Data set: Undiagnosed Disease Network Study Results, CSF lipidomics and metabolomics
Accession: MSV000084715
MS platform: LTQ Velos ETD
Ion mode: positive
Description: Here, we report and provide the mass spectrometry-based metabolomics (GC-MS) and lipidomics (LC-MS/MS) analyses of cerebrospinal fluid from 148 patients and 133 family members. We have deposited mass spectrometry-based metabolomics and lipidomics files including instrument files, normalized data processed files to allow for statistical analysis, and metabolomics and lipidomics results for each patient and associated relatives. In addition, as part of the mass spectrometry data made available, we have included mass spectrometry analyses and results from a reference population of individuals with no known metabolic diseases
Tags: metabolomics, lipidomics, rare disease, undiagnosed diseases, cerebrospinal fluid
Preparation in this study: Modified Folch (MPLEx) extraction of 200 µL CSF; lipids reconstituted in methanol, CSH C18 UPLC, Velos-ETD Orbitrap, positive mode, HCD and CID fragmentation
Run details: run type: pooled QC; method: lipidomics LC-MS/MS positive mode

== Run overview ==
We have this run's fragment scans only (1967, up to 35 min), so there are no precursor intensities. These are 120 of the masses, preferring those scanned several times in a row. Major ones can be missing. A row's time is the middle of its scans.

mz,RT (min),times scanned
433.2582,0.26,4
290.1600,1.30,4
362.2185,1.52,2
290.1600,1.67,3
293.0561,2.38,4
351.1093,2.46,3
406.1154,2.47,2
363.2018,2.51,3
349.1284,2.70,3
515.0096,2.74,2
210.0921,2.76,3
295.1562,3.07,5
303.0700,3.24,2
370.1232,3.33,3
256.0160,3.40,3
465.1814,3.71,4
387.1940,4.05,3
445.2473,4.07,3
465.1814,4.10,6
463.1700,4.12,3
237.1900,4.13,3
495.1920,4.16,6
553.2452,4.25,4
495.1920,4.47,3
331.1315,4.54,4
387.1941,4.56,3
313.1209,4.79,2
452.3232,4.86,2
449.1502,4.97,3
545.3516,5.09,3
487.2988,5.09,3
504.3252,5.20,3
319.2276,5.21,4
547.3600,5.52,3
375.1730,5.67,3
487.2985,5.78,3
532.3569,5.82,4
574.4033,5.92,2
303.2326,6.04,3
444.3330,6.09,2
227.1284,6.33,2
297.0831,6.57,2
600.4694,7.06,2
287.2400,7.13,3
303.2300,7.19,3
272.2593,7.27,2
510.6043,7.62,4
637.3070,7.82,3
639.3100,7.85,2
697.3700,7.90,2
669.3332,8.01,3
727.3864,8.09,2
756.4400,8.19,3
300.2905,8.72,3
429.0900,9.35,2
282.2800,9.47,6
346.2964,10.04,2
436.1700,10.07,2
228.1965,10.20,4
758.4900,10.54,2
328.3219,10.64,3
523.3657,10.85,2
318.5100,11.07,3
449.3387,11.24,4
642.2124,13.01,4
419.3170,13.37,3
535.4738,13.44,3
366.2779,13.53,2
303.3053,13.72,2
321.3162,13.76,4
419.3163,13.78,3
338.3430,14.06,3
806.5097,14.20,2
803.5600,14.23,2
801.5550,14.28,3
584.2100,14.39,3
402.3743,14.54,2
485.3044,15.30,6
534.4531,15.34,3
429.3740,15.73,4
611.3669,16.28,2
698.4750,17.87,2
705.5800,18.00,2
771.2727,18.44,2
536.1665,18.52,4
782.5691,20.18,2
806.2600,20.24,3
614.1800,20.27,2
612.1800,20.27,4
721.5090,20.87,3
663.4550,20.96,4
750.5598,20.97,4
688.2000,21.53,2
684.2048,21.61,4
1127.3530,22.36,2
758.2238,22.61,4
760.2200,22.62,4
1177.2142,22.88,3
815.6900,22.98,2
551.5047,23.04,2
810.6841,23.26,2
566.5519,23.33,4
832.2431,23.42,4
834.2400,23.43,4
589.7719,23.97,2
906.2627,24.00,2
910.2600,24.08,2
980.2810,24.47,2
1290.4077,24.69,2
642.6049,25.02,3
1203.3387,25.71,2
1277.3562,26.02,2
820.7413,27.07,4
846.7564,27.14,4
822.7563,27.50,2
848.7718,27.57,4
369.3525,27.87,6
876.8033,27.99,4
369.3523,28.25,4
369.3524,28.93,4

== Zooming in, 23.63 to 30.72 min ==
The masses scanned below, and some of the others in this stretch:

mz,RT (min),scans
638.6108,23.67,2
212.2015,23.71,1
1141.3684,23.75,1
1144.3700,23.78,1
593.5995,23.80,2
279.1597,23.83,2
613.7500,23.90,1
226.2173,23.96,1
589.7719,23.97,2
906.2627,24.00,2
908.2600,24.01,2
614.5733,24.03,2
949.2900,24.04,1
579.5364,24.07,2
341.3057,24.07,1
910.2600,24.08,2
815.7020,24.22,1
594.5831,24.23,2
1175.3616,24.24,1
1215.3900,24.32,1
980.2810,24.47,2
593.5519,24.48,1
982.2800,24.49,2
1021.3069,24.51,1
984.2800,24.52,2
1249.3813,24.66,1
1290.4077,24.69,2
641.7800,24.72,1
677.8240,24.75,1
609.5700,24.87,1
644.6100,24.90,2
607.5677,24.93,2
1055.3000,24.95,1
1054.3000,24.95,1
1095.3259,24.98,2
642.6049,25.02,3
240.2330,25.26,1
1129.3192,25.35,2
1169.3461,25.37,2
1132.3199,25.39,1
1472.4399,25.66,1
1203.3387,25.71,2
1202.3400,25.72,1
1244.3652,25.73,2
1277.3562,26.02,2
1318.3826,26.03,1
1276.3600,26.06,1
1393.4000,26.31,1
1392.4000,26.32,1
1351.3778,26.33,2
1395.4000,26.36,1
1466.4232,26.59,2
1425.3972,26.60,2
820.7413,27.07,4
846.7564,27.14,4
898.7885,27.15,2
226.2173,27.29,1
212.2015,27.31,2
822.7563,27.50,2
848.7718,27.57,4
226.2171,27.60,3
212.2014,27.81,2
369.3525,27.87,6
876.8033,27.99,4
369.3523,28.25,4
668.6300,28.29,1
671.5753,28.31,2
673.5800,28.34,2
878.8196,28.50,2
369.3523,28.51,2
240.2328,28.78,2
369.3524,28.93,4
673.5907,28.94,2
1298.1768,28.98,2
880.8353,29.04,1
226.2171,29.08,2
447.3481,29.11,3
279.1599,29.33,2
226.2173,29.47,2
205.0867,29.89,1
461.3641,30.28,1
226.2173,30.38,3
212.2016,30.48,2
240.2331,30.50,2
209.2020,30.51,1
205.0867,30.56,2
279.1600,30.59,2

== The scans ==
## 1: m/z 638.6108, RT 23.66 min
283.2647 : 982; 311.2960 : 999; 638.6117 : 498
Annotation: Ion formula probably C40H80NO4+. Confidence 0.85.
Peak assignments:
- 283.2647: C18H35O2+
- 311.2960: C20H39O2+
- 638.6117: C40H80NO4+ precursor

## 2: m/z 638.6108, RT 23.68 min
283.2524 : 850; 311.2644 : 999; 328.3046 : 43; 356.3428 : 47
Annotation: Ion formula probably C40H80NO4+. A better scan would help confirm this.

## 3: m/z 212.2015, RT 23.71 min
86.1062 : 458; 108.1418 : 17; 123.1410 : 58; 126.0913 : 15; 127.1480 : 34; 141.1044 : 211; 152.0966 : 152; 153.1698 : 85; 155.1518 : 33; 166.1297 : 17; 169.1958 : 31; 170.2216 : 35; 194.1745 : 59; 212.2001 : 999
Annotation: Small ions: 169.1958 C12H25+, 127.1480 C9H19+.

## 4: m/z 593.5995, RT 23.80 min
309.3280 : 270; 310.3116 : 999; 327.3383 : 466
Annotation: [M+H]+ of C38H76N2O2; probably CCCCCCCCCCCCCCCCCC(=O)NCCNC(=O)CCCCCCCCCCCCCCCCC or a near isomer. Confidence 0.75. Class: Fatty Acyls.
Peak assignments:
- 309.3280: C20H41N2+
- 310.3116: C20H40NO+
- 327.3383: C20H43N2O+

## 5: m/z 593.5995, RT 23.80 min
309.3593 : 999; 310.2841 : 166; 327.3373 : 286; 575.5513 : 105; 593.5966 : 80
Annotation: Ion formula probably C38H77N2O2+. A better scan would help confirm this. Some main peaks are unassigned, so the spectrum may be mixed.

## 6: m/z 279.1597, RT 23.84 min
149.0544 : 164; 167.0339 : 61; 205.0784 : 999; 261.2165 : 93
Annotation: Composition C16H23O4+; not identified further. A better scan would help confirm this. Some main peaks are unassigned, so the spectrum may be mixed.

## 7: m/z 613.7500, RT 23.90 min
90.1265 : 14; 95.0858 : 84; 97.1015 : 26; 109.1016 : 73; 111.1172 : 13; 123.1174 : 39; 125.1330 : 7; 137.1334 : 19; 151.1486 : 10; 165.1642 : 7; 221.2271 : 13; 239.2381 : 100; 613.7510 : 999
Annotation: Small ions: 165.1642 C12H21+, 151.1486 C11H19+, 137.1334 C10H17+, 125.1330 C9H17+, 123.1174 C9H15+, 111.1172 C8H15+, 109.1016 C8H13+, 97.1015 C7H13+, 95.0858 C7H11+.

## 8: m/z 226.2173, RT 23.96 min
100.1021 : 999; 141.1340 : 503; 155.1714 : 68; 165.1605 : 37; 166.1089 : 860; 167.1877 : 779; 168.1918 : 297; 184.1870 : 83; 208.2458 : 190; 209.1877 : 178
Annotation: Composition C14H28NO+; not identified further. A better scan would help confirm this.

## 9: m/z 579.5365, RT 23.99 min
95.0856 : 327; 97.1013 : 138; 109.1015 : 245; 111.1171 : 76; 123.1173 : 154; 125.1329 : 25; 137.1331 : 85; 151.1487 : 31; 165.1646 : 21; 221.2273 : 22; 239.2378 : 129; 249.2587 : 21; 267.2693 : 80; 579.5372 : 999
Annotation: Ion formula probably C37H71O4+.
Peak assignments:
- 95.0856: C7H11+
- 97.1013: C7H13+
- 109.1015: C8H13+
- 111.1171: C8H15+
- 123.1173: C9H15+
- 125.1329: C9H17+
- 137.1331: C10H17+
- 151.1487: C11H19+
- 165.1646: C12H21+
- 221.2273: C16H29+
- 239.2378: C16H31O+
- 249.2587: C18H33+
- 267.2693: C18H35O+
- 579.5372: C37H71O4+ precursor

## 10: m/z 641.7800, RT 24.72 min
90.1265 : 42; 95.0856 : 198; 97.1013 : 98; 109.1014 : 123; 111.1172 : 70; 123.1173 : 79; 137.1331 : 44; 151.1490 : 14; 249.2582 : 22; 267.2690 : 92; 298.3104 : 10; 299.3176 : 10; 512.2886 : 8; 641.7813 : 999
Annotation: Small ions: 151.1490 C11H19+, 137.1331 C10H17+, 123.1173 C9H15+, 111.1172 C8H15+, 109.1014 C8H13+, 97.1013 C7H13+, 95.0856 C7H11+.

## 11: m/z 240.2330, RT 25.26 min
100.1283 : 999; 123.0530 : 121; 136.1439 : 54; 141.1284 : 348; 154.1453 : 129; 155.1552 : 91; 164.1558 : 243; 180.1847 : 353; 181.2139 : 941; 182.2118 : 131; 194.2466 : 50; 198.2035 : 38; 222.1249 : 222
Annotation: Small ions: 141.1284 C9H17O+.

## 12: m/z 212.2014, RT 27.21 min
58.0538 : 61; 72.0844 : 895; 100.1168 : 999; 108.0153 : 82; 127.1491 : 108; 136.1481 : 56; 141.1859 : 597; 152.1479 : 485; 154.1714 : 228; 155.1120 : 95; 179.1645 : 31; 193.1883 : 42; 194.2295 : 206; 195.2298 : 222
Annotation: Ion formula probably C13H26NO+. A better scan would help confirm this.

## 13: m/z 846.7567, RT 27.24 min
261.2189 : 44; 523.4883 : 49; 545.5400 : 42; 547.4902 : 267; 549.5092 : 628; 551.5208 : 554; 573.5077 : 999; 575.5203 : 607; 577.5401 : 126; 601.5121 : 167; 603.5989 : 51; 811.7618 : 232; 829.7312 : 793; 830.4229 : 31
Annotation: Ion formula probably C53H100NO6+. A better scan would help confirm this.

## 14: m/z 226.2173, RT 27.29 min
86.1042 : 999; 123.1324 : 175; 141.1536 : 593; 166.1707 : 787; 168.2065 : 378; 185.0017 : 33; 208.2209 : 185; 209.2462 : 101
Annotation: Ion formula probably C14H28NO+. A better scan would help confirm this.

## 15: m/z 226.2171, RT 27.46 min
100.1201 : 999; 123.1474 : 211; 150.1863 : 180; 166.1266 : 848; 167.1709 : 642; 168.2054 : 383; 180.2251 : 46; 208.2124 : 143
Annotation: Ion formula probably C14H28NO+. A better scan would help confirm this.

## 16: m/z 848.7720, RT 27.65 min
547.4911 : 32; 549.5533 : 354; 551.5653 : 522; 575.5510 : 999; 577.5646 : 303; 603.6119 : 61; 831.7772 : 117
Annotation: Ion formula probably C53H102NO6+. A better scan would help confirm this.

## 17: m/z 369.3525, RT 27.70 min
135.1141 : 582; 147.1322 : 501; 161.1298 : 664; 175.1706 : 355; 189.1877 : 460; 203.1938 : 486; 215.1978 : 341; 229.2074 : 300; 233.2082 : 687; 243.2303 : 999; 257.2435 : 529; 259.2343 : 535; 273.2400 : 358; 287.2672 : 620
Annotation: Ion formula probably C27H45+. A better scan would help confirm this. Some main peaks are unassigned, so the spectrum may be mixed.

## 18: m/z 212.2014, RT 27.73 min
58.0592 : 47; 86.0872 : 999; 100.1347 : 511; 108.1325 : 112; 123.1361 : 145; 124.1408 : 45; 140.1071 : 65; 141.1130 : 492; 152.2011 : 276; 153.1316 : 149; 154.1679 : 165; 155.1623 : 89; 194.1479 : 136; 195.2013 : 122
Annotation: Ion formula probably C13H26NO+. A better scan would help confirm this.

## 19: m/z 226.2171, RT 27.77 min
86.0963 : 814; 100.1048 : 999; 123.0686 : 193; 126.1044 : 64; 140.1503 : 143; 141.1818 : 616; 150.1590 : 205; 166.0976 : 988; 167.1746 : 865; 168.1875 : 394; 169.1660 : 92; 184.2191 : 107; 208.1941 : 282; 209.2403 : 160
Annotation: Ion formula probably C14H28NO+. A better scan would help confirm this.

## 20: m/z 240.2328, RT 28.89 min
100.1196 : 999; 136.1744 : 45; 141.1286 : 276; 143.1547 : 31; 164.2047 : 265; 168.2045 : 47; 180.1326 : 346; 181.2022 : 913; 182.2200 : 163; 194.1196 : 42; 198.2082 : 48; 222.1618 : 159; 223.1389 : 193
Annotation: Ion formula probably C15H30NO+. A better scan would help confirm this.

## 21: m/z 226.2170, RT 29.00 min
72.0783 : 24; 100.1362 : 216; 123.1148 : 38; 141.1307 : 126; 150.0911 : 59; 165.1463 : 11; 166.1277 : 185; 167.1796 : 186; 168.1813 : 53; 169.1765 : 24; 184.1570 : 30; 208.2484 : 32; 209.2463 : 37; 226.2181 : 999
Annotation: Ion formula probably C14H28NO+. A better scan would help confirm this.

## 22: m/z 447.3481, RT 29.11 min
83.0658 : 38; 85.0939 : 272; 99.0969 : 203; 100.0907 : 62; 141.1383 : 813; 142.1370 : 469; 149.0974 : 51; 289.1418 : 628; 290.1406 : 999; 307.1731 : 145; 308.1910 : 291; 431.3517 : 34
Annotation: Ion formula probably C28H47O4+. Some main peaks are unassigned, so the spectrum may be mixed.

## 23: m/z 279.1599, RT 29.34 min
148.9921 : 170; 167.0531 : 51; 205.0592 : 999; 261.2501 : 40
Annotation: Composition C16H23O4+; not identified further. A better scan would help confirm this. Some main peaks are unassigned, so the spectrum may be mixed.

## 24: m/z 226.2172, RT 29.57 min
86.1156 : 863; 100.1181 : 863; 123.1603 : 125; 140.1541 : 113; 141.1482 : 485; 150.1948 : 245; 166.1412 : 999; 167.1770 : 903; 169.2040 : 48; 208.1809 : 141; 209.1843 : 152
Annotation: Ion formula probably C14H28NO+. A better scan would help confirm this.

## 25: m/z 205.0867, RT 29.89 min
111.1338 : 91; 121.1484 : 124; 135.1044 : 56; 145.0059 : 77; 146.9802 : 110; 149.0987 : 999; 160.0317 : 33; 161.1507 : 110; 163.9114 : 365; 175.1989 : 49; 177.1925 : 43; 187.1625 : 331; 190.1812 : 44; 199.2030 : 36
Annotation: Ion formula probably C12H13O3+. A better scan would help confirm this. Some main peaks are unassigned, so the spectrum may be mixed.

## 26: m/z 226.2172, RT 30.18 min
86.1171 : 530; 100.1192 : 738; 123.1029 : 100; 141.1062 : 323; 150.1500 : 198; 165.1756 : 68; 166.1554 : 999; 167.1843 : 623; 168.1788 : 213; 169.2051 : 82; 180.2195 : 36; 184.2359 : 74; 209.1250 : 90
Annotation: Ion formula probably C14H28NO+. A better scan would help confirm this.

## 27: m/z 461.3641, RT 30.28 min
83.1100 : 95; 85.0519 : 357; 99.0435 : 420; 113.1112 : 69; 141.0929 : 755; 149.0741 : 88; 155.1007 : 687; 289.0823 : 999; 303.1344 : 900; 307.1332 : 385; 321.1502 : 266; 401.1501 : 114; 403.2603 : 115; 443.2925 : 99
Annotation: Ion formula probably C29H49O4+. This ion alone may not settle the call. Some main peaks are unassigned, so the spectrum may be mixed.

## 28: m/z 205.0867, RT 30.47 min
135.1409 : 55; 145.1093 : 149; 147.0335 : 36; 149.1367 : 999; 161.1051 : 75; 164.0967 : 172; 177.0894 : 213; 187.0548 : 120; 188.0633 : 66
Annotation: Composition C12H13O3+; not identified further. A better scan would help confirm this. Some main peaks are unassigned, so the spectrum may be mixed.

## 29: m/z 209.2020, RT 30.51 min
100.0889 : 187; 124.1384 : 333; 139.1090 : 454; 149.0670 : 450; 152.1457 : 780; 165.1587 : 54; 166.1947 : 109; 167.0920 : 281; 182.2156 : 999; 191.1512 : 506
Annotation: Composition C13H25N2+; not identified further. A better scan would help confirm this.

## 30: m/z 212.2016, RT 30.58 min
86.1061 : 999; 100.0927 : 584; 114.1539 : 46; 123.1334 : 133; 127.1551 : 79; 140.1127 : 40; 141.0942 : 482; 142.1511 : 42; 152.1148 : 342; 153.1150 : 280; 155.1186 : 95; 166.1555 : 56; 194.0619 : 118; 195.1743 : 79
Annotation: Ion formula probably C13H26NO+. A better scan would help confirm this.

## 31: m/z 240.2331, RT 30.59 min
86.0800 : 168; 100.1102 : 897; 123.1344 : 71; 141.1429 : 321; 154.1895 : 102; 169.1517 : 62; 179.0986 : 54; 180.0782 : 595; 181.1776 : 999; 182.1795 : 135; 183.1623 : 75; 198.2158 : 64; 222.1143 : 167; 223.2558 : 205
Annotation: Ion formula probably C15H30NO+. A better scan would help confirm this.

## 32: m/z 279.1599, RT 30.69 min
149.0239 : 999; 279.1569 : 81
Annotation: Ion C16H23O4+, likely [M+H]+ of C16H22O4; structure open. Confidence 0.78. Class: Benzene and substituted derivatives.
Peak assignments:
- 149.0239: C8H5O3+
Possible structures for C16H22O4 [M+H]+ (probability):
- Dibutyl phthalate, CCCCOC(=O)c1ccccc1C(=O)OCCCC, p=0.30
- Diisobutyl phthalate, CC(C)COC(=O)c1ccccc1C(=O)OCC(C)C, p=0.07
- Octyl hydrogen phthalate, CCCCCCCCOC(=O)c1ccccc1C(=O)O, p=0.07
- none of these, p=0.56

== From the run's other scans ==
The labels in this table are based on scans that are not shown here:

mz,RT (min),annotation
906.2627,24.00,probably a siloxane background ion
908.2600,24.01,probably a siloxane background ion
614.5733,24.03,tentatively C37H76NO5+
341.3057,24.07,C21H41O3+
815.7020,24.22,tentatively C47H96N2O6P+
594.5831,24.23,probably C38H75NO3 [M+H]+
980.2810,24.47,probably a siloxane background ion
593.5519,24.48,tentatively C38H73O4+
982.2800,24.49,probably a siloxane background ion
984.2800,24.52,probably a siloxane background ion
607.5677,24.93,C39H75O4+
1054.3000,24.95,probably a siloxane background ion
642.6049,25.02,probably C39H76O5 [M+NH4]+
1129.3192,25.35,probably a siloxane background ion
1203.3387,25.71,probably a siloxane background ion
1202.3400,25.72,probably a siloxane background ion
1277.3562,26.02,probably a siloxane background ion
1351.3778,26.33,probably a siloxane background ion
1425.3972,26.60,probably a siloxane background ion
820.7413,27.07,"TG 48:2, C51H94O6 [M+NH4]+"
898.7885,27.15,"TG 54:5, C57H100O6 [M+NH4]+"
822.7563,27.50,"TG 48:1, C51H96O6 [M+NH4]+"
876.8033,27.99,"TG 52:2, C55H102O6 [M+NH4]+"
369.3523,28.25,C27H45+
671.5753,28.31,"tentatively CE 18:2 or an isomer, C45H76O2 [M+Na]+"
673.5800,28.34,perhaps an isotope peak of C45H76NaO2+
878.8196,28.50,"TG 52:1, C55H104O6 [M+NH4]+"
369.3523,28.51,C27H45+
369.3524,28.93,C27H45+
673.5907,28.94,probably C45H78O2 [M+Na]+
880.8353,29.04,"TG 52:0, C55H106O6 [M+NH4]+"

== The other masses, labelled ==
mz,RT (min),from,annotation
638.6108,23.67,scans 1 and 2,tentatively C40H80NO4+
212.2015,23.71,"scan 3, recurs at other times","unassigned (perhaps background, or a peak's tail)"
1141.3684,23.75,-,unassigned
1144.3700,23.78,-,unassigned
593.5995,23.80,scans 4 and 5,"likely CCCCCCCCCCCCCCCCCC(=O)NCCNC(=O)CCCCCCCCCCCCCCCCC or an isomer, C38H76N2O2 [M+H]+, usually a lab contaminant"
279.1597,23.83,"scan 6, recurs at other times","probably C16H23O4+ (the spectrum may be mixed) (perhaps background, or a peak's tail)"
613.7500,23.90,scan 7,unassigned
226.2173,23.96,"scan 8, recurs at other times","probably C14H28NO+ (perhaps background, or a peak's tail)"
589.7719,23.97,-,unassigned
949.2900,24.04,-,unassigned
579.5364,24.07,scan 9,tentatively C37H71O4+
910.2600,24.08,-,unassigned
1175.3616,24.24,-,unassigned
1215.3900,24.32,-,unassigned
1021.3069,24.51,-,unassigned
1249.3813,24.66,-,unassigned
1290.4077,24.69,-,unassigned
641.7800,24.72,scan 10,unassigned
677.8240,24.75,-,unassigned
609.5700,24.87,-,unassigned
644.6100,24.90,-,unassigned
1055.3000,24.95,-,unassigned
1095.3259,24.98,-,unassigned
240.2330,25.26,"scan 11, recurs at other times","unassigned (perhaps background, or a peak's tail)"
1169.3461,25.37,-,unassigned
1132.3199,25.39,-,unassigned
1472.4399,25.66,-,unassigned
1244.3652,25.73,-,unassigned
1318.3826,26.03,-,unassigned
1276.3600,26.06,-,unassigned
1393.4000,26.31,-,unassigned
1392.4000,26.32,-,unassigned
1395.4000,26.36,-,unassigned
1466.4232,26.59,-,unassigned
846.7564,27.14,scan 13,tentatively C53H100NO6+
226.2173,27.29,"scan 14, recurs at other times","tentatively C14H28NO+ (perhaps background, or a peak's tail)"
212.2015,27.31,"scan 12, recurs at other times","tentatively C13H26NO+ (perhaps background, or a peak's tail)"
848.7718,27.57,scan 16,tentatively C53H102NO6+
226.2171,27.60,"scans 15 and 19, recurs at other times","tentatively C14H28NO+ (perhaps background, or a peak's tail)"
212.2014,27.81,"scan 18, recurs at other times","tentatively C13H26NO+ (perhaps background, or a peak's tail)"
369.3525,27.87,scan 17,tentatively C27H45+ (the spectrum may be mixed)
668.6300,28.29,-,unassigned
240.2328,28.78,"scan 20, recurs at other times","tentatively C15H30NO+ (perhaps background, or a peak's tail)"
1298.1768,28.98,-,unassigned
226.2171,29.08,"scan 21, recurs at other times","tentatively C14H28NO+ (perhaps background, or a peak's tail)"
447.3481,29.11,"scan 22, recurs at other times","tentatively C28H47O4+ (the spectrum may be mixed) (perhaps background, or a peak's tail)"
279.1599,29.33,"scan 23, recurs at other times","probably C16H23O4+ (the spectrum may be mixed) (perhaps background, or a peak's tail)"
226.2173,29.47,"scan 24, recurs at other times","tentatively C14H28NO+ (perhaps background, or a peak's tail)"
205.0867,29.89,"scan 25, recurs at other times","tentatively C12H13O3+ (the spectrum may be mixed) (perhaps background, or a peak's tail)"
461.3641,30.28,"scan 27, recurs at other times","tentatively C29H49O4+ (the spectrum may be mixed) (perhaps background, or a peak's tail)"
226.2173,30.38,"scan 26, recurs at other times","tentatively C14H28NO+ (perhaps background, or a peak's tail)"
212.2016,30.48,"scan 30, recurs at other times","tentatively C13H26NO+ (perhaps background, or a peak's tail)"
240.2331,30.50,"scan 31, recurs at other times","tentatively C15H30NO+ (perhaps background, or a peak's tail)"
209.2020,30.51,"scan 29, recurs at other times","probably C13H25N2+ (perhaps background, or a peak's tail)"
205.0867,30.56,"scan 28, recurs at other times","probably C12H13O3+ (the spectrum may be mixed) (perhaps background, or a peak's tail)"
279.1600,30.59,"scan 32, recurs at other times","probably C16H22O4 [M+H]+ (perhaps background, or a peak's tail)"